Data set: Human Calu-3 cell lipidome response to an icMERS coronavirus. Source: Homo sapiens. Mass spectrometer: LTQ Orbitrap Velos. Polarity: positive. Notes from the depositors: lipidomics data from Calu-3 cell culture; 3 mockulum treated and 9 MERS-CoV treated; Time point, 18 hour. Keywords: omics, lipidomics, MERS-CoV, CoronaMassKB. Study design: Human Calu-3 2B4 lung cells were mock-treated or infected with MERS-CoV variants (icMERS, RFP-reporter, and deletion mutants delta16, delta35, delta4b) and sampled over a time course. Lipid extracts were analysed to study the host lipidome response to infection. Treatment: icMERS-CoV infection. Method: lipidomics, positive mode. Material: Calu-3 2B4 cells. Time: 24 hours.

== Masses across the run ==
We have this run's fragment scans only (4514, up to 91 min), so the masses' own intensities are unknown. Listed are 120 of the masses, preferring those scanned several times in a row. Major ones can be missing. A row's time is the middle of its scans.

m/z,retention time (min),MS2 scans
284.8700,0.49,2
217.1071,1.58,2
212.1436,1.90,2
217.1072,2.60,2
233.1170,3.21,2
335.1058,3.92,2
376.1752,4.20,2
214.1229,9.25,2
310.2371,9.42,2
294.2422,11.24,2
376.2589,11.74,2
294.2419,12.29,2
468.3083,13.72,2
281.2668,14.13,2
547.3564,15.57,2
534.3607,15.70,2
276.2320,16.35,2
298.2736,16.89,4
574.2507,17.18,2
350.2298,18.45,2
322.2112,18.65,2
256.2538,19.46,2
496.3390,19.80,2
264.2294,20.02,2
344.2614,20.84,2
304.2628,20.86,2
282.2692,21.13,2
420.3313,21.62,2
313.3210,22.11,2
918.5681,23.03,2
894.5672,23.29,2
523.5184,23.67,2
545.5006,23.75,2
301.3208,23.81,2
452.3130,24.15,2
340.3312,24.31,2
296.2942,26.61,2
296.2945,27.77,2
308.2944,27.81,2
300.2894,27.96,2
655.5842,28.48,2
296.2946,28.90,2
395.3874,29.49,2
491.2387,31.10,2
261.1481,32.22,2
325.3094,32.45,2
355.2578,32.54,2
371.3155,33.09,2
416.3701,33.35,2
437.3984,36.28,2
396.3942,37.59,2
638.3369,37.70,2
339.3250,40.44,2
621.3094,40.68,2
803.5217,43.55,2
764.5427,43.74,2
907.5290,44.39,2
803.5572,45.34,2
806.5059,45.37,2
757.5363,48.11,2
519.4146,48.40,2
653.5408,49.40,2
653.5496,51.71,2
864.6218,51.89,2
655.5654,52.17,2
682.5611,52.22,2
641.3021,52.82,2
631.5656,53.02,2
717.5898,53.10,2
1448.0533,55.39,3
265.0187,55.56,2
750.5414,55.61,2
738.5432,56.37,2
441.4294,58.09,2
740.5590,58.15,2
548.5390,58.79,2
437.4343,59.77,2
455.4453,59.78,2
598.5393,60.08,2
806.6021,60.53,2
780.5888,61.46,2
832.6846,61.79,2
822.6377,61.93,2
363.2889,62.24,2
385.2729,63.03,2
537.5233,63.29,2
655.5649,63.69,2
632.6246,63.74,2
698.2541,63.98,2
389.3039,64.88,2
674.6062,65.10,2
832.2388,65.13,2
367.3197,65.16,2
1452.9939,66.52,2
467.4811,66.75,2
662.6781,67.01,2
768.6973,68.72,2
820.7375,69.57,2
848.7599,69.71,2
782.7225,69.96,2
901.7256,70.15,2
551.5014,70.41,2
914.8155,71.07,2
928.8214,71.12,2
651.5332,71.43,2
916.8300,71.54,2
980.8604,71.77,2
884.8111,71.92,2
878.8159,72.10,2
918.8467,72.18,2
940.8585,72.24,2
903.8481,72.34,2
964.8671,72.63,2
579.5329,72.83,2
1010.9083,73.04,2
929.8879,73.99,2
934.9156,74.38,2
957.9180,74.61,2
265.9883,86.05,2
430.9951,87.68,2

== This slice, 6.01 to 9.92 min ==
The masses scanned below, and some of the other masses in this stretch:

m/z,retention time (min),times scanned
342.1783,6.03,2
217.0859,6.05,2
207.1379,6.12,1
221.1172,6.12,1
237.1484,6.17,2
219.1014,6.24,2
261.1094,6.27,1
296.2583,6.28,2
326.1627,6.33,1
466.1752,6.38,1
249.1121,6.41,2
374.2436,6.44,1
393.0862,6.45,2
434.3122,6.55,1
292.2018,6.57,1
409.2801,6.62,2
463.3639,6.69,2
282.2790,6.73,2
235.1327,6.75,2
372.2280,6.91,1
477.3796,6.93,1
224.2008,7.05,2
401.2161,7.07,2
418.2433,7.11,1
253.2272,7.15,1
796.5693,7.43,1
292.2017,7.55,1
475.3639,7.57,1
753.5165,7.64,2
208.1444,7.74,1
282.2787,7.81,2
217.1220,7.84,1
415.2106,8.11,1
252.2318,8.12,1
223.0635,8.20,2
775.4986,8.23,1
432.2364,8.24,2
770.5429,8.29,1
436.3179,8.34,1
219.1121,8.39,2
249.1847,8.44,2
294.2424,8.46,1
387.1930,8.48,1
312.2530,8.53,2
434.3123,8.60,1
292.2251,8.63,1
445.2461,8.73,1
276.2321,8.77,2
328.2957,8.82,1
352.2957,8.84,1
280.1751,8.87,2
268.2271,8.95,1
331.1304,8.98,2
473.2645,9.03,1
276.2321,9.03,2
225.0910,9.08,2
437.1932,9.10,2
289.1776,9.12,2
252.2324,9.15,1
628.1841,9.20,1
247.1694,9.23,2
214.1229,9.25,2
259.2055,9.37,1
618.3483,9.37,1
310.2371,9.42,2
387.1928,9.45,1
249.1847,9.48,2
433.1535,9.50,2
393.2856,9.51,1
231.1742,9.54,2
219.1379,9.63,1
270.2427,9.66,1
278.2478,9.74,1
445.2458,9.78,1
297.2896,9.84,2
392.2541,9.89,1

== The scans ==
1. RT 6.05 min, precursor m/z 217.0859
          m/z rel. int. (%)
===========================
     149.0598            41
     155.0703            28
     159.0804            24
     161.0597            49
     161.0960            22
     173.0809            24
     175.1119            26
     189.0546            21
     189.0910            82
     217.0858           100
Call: Composition C13H13O3+; not identified further. (p = 0.97).
Annotated peaks: 217.0858 = C13H13O3+ (precursor) | 189.0910 = C12H13O2+ (loss of CO) | 189.0546 = C11H9O3+ (loss of C2H4) | 161.0960 = C11H13O+ (loss of C2O2) | 161.0597 = C10H9O2+ (loss of C3H4O) | 159.0804 = C11H11O+ (loss of C2H2O2) | 149.0598 = C9H9O2+ (loss of C4H4O)
Structure candidates, most likely first: 2-(4-ethoxybenzoyl)cyclopropane-1-carboxylic acid, CCOc1ccc(C(=O)C2CC2C(=O)O)cc1 as [M+H-H2O]+: 8% | 5-(4-ethoxyphenyl)furan-2-carbaldehyde, CCOc1ccc(-c2ccc(C=O)o2)cc1 as [M+H]+: 3% | something else: 89%

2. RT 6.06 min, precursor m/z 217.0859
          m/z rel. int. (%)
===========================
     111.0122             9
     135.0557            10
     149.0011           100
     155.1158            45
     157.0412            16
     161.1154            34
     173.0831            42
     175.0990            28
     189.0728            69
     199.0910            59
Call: Composition C13H13O3+; not identified further. A better scan would help confirm this. Much of the strong signal is not assigned to this ion.

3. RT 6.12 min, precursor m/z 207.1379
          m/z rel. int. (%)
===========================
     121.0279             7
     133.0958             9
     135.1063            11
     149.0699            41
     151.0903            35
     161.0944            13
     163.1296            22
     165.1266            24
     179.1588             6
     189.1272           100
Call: Composition C13H19O2+; not identified further. (p = 0.92).
Annotated peaks: 189.1272 = C13H17O+ (loss of H2O) | 165.1266 = C11H17O+ (loss of C2H2O) | 121.0279 = C7H5O2+ (loss of C6H14)

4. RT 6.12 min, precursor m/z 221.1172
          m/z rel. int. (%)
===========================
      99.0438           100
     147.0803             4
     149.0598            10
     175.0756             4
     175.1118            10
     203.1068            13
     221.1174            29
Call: C13H17O3+; most likely C13H16O3 as [M+H]+. No structure assigned. (p = 0.97).
Annotated peaks: 221.1174 = C13H17O3+ (precursor) | 203.1068 = C13H15O2+ (loss of H2O) | 175.1118 = C12H15O+ (loss of CH2O2) | 175.0756 = C11H11O2+ (loss of C2H6O) | 149.0598 = C9H9O2+ (loss of C4H8O) | 99.0438 = C5H7O2+
Structure candidates for C13H16O3 [M+H]+, most likely first: 5-(4-ethoxyphenyl)-5-methyloxolan-2-one, CCOc1ccc(C2(C)CCC(=O)O2)cc1: 10% | 1-(4-ethoxyphenyl)pentane-1,4-dione, CCOc1ccc(C(=O)CCC(C)=O)cc1: 4% | something else: 86%

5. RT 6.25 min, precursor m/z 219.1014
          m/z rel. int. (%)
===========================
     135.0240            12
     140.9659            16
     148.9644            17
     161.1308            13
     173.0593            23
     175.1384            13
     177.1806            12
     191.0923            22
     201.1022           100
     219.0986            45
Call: Composition C13H15O3+; not identified further. A better scan would help confirm this. Much of the strong signal is not assigned to this ion.

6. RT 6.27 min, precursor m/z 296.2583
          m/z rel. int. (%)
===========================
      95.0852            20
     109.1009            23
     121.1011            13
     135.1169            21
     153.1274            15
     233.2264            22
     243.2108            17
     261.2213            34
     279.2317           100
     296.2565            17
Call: Composition C18H34NO2+; not identified further. (p = 0.99).
Annotated peaks: 296.2565 = C18H34NO2+ (precursor) | 279.2317 = C18H31O2+ (loss of NH3) | 261.2213 = C18H29O+ (loss of H2O + NH3) | 243.2108 = C18H27+ (loss of 2 H2O + NH3) | 233.2264 = C17H29+ (loss of CH5NO2) | 153.1274 = C10H17O+ | 135.1169 = C10H15+ | 121.1011 = C9H13+ | 109.1009 = C8H13+ | 95.0852 = C7H11+

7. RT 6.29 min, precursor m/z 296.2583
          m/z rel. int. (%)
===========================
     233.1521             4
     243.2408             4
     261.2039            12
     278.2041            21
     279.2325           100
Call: Composition C18H34NO2+; not identified further. A better scan would help confirm this. (p = 0.97).
Annotated peaks: 279.2325 = C18H31O2+ (loss of NH3)

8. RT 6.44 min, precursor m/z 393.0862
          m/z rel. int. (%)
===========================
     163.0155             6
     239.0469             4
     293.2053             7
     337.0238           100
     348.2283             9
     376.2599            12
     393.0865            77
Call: Precursor loses C4H8 to 337.0238. Tentative formulas, best first: C15H23O8P2+, score 0.12. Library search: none.

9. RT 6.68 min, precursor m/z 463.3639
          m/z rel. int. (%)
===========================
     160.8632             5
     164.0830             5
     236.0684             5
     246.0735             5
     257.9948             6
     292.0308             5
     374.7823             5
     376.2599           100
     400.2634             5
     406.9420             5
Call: Tentative formulas, best first: C26H47N4O3+, score 0.16. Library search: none.

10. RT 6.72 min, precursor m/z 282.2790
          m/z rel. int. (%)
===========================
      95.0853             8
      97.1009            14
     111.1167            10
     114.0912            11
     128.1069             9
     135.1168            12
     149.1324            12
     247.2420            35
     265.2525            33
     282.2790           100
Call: A weak lead: FA 18:1 amide, C18H35NO, [M+H]+. (p = 0.61).
Annotated peaks: 282.2790 = C18H36NO+ (precursor) | 265.2525 = C18H33O+ (loss of NH3) | 247.2420 = C18H31+ (loss of H2O + NH3) | 149.1324 = C11H17+ | 135.1168 = C10H15+ | 128.1069 = C7H14NO+ | 114.0912 = C6H12NO+ | 111.1167 = C8H15+ | 97.1009 = C7H13+ | 95.0853 = C7H11+

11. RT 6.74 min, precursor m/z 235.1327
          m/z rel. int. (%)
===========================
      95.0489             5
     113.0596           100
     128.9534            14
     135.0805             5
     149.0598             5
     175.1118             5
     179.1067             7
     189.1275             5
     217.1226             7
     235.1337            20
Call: Composition C14H19O3+; not identified further. (p = 0.99).
Annotated peaks: 235.1337 = C14H19O3+ (precursor) | 217.1226 = C14H17O2+ (loss of H2O) | 189.1275 = C13H17O+ (loss of CH2O2) | 179.1067 = C11H15O2+ (loss of C3H4O) | 175.1118 = C12H15O+ (loss of C2H4O2) | 149.0598 = C9H9O2+ (loss of C5H10O) | 135.0805 = C9H11O+ | 113.0596 = C6H9O2+ | 95.0489 = C6H7O+

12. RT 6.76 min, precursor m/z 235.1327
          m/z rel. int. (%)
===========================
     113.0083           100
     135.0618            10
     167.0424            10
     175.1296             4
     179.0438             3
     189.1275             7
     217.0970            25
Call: Composition C14H19O3+; not identified further. A better scan would help confirm this. Much of the strong signal is not assigned to this ion.

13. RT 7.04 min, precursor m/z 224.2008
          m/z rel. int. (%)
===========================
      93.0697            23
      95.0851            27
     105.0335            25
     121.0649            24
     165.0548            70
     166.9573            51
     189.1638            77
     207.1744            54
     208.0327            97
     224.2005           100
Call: Best ion formula, uncertain: C14H26NO+.

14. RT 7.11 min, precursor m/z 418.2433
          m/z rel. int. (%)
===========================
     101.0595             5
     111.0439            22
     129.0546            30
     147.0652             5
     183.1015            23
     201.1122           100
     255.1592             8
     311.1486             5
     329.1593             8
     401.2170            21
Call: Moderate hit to (AA-BD)2 cylic, O=C1CCCCC(=O)OCCCCOC(=O)CCCCC(=O)OCCCCO1; C20H32O8 as [M+NH4]+. The formula is firmer than the structure.
Annotated peaks: 401.2170 = C20H33O8+ (loss of NH3) | 255.1592 = C14H23O4+ | 201.1122 = C10H17O4+ | 183.1015 = C10H15O3+ | 147.0652 = C6H11O4+ | 129.0546 = C6H9O3+ | 111.0439 = C6H7O2+ | 101.0595 = C5H9O2+

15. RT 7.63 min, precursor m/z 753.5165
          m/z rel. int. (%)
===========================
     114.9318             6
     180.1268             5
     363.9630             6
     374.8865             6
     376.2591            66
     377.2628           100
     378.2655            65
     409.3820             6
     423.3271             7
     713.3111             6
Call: Possibly a dimer of the ion at 377.2628. Tentative formulas, best first: C41H74N2O8P+, score 0.33. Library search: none.

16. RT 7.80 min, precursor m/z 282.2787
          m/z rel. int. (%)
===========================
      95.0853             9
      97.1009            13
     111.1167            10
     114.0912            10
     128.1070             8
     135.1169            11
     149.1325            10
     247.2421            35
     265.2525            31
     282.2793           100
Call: Lipid FA 18:1 amide (C18H35NO, [M+H]+), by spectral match.
Annotated peaks: 282.2793 = C18H36NO+ (precursor) | 265.2525 = C18H33O+ (loss of NH3) | 247.2421 = C18H31+ (loss of H2O + NH3) | 149.1325 = C11H17+ | 135.1169 = C10H15+ | 128.1070 = C7H14NO+ | 114.0912 = C6H12NO+ | 111.1167 = C8H15+ | 97.1009 = C7H13+ | 95.0853 = C7H11+

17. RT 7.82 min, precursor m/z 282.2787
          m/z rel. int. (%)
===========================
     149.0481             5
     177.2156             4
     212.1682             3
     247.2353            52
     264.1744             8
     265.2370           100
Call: Composition C18H36NO+; not identified further. A better scan would help confirm this. Much of the strong signal is not assigned to this ion.

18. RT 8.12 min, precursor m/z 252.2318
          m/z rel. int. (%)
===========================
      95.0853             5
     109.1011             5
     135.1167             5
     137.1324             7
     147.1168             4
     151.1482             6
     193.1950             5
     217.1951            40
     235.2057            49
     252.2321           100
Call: Composition C16H30NO+; not identified further. (p = 0.98). Likely class: Fatty Acyls.
Annotated peaks: 252.2321 = C16H30NO+ (precursor) | 235.2057 = C16H27O+ (loss of NH3) | 217.1951 = C16H25+ (loss of H2O + NH3) | 193.1950 = C14H25+ (loss of C2H5NO) | 151.1482 = C11H19+ | 137.1324 = C10H17+ | 135.1167 = C10H15+ | 109.1011 = C8H13+ | 95.0853 = C7H11+

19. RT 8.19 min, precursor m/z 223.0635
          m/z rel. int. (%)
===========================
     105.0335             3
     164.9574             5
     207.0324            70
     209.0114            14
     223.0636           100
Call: Likely siloxane background ion. (p = 0.95)

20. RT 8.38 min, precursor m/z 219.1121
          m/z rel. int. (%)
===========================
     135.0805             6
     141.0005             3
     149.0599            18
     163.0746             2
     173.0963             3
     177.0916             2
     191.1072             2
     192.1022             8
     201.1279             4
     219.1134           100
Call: C12H15N2O2+; most likely C12H14N2O2 as [M+H]+. No structure assigned. (p = 0.72).
Annotated peaks: 219.1134 = C12H15N2O2+ (precursor) | 192.1022 = C11H14NO2+ (loss of HCN) | 177.0916 = C11H13O2+ (loss of CH2N2) | 163.0746 = C10H11O2+ (loss of C2H4N2) | 149.0599 = C9H9O2+ (loss of C3H6N2) | 135.0805 = C9H11O+ (loss of C3H4N2O)

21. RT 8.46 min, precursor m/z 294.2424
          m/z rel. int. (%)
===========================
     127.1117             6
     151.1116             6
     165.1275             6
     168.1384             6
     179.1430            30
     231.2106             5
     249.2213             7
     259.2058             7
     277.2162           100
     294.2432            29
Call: Composition C18H32NO2+; not identified further. (p = 1.00).
Annotated peaks: 294.2432 = C18H32NO2+ (precursor) | 277.2162 = C18H29O2+ (loss of NH3) | 259.2058 = C18H27O+ (loss of H2O + NH3) | 249.2213 = C17H29O+ (loss of CH3NO) | 231.2106 = C17H27+ (loss of CH5NO2) | 179.1430 = C12H19O+ | 168.1384 = C10H18NO+ | 165.1275 = C11H17O+ | 151.1116 = C10H15O+ | 127.1117 = C8H15O+

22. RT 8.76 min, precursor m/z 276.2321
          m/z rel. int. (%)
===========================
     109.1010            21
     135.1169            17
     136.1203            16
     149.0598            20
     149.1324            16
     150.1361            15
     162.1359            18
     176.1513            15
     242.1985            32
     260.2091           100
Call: Composition C18H30NO+; not identified further. A better scan would help confirm this. Much of the strong signal is not assigned to this ion.

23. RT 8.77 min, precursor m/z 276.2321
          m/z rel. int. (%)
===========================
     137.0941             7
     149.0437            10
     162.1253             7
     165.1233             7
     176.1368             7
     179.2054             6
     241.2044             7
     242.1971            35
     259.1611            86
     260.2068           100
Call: Composition C18H30NO+; not identified further. A better scan would help confirm this. Much of the strong signal is not assigned to this ion.

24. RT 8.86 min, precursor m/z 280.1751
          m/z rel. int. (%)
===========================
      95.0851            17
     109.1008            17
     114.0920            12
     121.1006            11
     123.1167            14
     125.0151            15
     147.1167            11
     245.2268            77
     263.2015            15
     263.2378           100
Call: Small ions: 114.0920 C6H12NO+. No confident formula. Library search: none.

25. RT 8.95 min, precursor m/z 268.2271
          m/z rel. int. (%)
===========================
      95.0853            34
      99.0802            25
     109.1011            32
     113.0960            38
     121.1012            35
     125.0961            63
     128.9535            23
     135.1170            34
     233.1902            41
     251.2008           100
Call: Composition C16H30NO2+; not identified further. (p = 0.99).
Annotated peaks: 251.2008 = C16H27O2+ (loss of NH3) | 233.1902 = C16H25O+ (loss of H2O + NH3) | 135.1170 = C10H15+ | 125.0961 = C8H13O+ | 121.1012 = C9H13+ | 113.0960 = C7H13O+ | 109.1011 = C8H13+ | 99.0802 = C6H11O+ | 95.0853 = C7H11+

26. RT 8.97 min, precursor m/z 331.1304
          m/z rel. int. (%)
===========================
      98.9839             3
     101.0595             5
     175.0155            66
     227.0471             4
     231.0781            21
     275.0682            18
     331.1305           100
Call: Best ion formula, uncertain: C15H24O6P+. (p = 0.50).
Annotated peaks: 331.1305 = C15H24O6P+ (precursor) | 275.0682 = C11H16O6P+ (loss of C4H8) | 231.0781 = C10H16O4P+ | 227.0471 = C10H12O4P+ | 175.0155 = C6H8O4P+ | 101.0595 = C5H9O2+ | 98.9839 = H4O4P+
Structure candidates for C15H23O6P [M+H]+, most likely first: CCCCOP(=O)(OCC1(CO)COC1)Oc1ccccc1 (in silico): 15% | something else: 85%

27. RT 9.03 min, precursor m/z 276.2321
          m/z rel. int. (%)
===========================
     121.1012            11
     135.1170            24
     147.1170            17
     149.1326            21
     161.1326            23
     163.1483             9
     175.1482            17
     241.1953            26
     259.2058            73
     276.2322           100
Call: Composition C18H30NO+; not identified further. (p = 0.98).
Annotated peaks: 276.2322 = C18H30NO+ (precursor) | 259.2058 = C18H27O+ (loss of NH3) | 241.1953 = C18H25+ (loss of H2O + NH3) | 175.1482 = C13H19+ | 163.1483 = C12H19+ | 161.1326 = C12H17+ | 149.1326 = C11H17+ | 147.1170 = C11H15+ | 135.1170 = C10H15+ | 121.1012 = C9H13+

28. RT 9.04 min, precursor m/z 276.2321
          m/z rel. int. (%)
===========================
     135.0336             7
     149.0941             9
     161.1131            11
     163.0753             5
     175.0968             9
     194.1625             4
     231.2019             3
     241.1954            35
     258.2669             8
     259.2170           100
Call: Composition C18H30NO+; not identified further. A better scan would help confirm this. Much of the strong signal is not assigned to this ion.

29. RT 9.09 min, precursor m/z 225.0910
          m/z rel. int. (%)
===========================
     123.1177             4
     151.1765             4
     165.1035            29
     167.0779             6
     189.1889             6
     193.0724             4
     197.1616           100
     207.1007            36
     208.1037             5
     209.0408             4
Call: Composition C15H13O2+; not identified further. A better scan would help confirm this. Much of the strong signal is not assigned to this ion.

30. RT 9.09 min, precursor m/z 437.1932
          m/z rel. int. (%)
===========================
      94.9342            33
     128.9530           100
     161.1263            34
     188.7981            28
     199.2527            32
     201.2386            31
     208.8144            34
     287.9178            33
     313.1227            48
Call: Best ion formula, uncertain: C24H30NaO6+. Much of the strong signal is not assigned to this ion.

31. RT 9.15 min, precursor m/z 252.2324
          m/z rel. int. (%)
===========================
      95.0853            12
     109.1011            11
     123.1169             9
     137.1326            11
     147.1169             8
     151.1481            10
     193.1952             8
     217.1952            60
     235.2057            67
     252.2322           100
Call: Composition C16H30NO+; not identified further. (p = 0.98).
Annotated peaks: 252.2322 = C16H30NO+ (precursor) | 235.2057 = C16H27O+ (loss of NH3) | 217.1952 = C16H25+ (loss of H2O + NH3) | 193.1952 = C14H25+ (loss of C2H5NO) | 151.1481 = C11H19+ | 137.1326 = C10H17+ | 123.1169 = C9H15+ | 109.1011 = C8H13+ | 95.0853 = C7H11+

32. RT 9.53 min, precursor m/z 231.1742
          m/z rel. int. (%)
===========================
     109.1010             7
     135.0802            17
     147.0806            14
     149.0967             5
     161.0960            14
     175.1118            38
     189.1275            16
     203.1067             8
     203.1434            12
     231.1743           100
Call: Composition C16H23O+; not identified further. (p = 0.99).
Annotated peaks: 231.1743 = C16H23O+ (precursor) | 203.1434 = C14H19O+ (loss of C2H4) | 189.1275 = C13H17O+ (loss of C3H6) | 175.1118 = C12H15O+ (loss of C4H8) | 161.0960 = C11H13O+ (loss of C5H10) | 149.0967 = C10H13O+ (loss of C6H10) | 147.0806 = C10H11O+ (loss of C6H12) | 135.0802 = C9H11O+ (loss of C7H12) | 109.1010 = C8H13+

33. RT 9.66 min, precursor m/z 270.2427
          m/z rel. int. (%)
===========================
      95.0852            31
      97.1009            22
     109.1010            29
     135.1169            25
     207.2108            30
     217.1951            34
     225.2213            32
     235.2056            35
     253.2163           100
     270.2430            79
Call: Composition C16H32NO2+; not identified further. (p = 0.99).
Annotated peaks: 270.2430 = C16H32NO2+ (precursor) | 253.2163 = C16H29O2+ (loss of NH3) | 235.2056 = C16H27O+ (loss of H2O + NH3) | 225.2213 = C15H29O+ (loss of CH3NO) | 217.1951 = C16H25+ (loss of 2 H2O + NH3) | 207.2108 = C15H27+ (loss of CH5NO2) | 135.1169 = C10H15+ | 109.1010 = C8H13+ | 97.1009 = C7H13+ | 95.0852 = C7H11+

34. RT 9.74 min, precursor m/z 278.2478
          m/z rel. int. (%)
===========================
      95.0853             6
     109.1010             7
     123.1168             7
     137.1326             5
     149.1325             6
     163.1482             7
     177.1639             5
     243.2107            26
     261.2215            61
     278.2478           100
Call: Composition C18H32NO+; not identified further. (p = 0.98).
Annotated peaks: 278.2478 = C18H32NO+ (precursor) | 261.2215 = C18H29O+ (loss of NH3) | 243.2107 = C18H27+ (loss of H2O + NH3) | 177.1639 = C13H21+ | 163.1482 = C12H19+ | 149.1325 = C11H17+ | 137.1326 = C10H17+ | 123.1168 = C9H15+ | 109.1010 = C8H13+ | 95.0853 = C7H11+

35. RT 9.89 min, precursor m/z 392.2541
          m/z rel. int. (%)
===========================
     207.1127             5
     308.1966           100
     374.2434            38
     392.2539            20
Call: C21H34N3O4+; most likely C21H33N3O4 as [M+H]+. No structure assigned. (p = 0.99).
Annotated peaks: 392.2539 = C21H34N3O4+ (precursor) | 374.2434 = C21H32N3O3+ (loss of H2O) | 308.1966 = C16H26N3O3+ (loss of C5H8O) | 207.1127 = C11H15N2O2+
Structure candidates for C21H33N3O4 [M+H]+, most likely first: CC(C)(C)C(=O)Nc1cc(NC(=O)C(C)(C)C)c(O)c(NC(=O)C(C)(C)C)c1 (in silico): 4% | CC(C)CC(=O)Nc1cc(NC(=O)CC(C)C)c(O)c(NC(=O)CC(C)C)c1 (in silico): 4% | CCCCC(=O)Nc1cc(NC(=O)CCCC)c(O)c(NC(=O)CCCC)c1 (in silico): 3% | something else: 89%

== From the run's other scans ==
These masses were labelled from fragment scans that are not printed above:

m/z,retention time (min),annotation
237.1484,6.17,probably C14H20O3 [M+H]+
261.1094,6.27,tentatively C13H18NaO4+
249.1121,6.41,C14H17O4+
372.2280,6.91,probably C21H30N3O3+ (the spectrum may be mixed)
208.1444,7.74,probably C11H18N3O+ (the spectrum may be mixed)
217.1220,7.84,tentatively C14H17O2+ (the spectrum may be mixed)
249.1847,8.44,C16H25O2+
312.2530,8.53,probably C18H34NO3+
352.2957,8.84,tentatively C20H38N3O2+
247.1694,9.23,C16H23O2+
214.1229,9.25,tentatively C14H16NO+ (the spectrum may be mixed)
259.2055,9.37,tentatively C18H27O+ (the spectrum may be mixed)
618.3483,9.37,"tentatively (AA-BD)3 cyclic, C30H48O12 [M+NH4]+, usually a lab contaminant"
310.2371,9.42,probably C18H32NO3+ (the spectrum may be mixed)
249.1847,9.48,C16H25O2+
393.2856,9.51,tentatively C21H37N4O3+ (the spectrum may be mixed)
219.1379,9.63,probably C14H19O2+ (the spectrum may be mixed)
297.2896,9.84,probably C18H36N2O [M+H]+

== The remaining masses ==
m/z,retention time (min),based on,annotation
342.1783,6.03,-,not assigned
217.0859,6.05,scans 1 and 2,C13H13O3+
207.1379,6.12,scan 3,C13H19O2+
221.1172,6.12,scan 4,probably C13H16O3 [M+H]+
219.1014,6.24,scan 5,probably C13H15O3+ (the spectrum may be mixed)
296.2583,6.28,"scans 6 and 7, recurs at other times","C18H34NO2+ (perhaps background, or a peak's tail)"
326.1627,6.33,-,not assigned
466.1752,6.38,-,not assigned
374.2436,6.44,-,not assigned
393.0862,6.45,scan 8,not assigned
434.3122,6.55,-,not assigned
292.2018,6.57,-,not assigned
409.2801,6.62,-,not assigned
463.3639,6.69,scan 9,not assigned
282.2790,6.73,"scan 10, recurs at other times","tentatively FA 18:1 amide, C18H35NO [M+H]+, usually a lab contaminant (perhaps background, or a peak's tail)"
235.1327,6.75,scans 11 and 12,C14H19O3+
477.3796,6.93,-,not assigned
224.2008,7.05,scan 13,tentatively C14H26NO+
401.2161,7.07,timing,"probably [M+H]+ of the molecule that gives 418.2433 (tentatively (AA-BD)2 cylic or an isomer), usually a lab contaminant"
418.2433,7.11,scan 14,"tentatively (AA-BD)2 cylic or an isomer, C20H32O8 [M+NH4]+, usually a lab contaminant"
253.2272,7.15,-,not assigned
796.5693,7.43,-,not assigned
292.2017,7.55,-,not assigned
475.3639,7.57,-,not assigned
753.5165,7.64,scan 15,not assigned
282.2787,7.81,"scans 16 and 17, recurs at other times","putatively FA 18:1 amide, C18H35NO [M+H]+, usually a lab contaminant (perhaps background, or a peak's tail)"
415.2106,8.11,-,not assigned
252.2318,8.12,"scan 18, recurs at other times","C16H30NO+ (perhaps background, or a peak's tail)"
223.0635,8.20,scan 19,probably a siloxane background ion
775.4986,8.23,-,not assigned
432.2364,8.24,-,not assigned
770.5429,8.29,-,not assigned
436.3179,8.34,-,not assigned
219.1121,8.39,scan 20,probably C12H14N2O2 [M+H]+
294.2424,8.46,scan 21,C18H32NO2+
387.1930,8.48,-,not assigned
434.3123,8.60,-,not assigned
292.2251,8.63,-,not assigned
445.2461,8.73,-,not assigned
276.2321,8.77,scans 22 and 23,probably C18H30NO+ (the spectrum may be mixed)
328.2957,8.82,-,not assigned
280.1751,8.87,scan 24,not assigned
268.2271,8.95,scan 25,C16H30NO2+
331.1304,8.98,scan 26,tentatively C15H24O6P+
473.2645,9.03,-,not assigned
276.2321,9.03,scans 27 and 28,C18H30NO+
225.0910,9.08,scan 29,probably C15H13O2+ (the spectrum may be mixed)
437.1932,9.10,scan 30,tentatively C24H30NaO6+ (the spectrum may be mixed)
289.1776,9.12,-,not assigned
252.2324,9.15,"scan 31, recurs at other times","C16H30NO+ (perhaps background, or a peak's tail)"
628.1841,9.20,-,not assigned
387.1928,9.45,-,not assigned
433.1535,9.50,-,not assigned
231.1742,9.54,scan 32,C16H23O+
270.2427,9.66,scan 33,C16H32NO2+
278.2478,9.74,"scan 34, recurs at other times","C18H32NO+ (perhaps background, or a peak's tail)"
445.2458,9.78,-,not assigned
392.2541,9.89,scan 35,probably C21H33N3O4 [M+H]+

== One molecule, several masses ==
- At 7.11 min, 2 masses probably come from one molecule, tentatively (AA-BD)2 cylic or an isomer (C20H32O8), usually a lab contaminant: 418.2433 [M+NH4]+ and 401.2161 [M+H]+.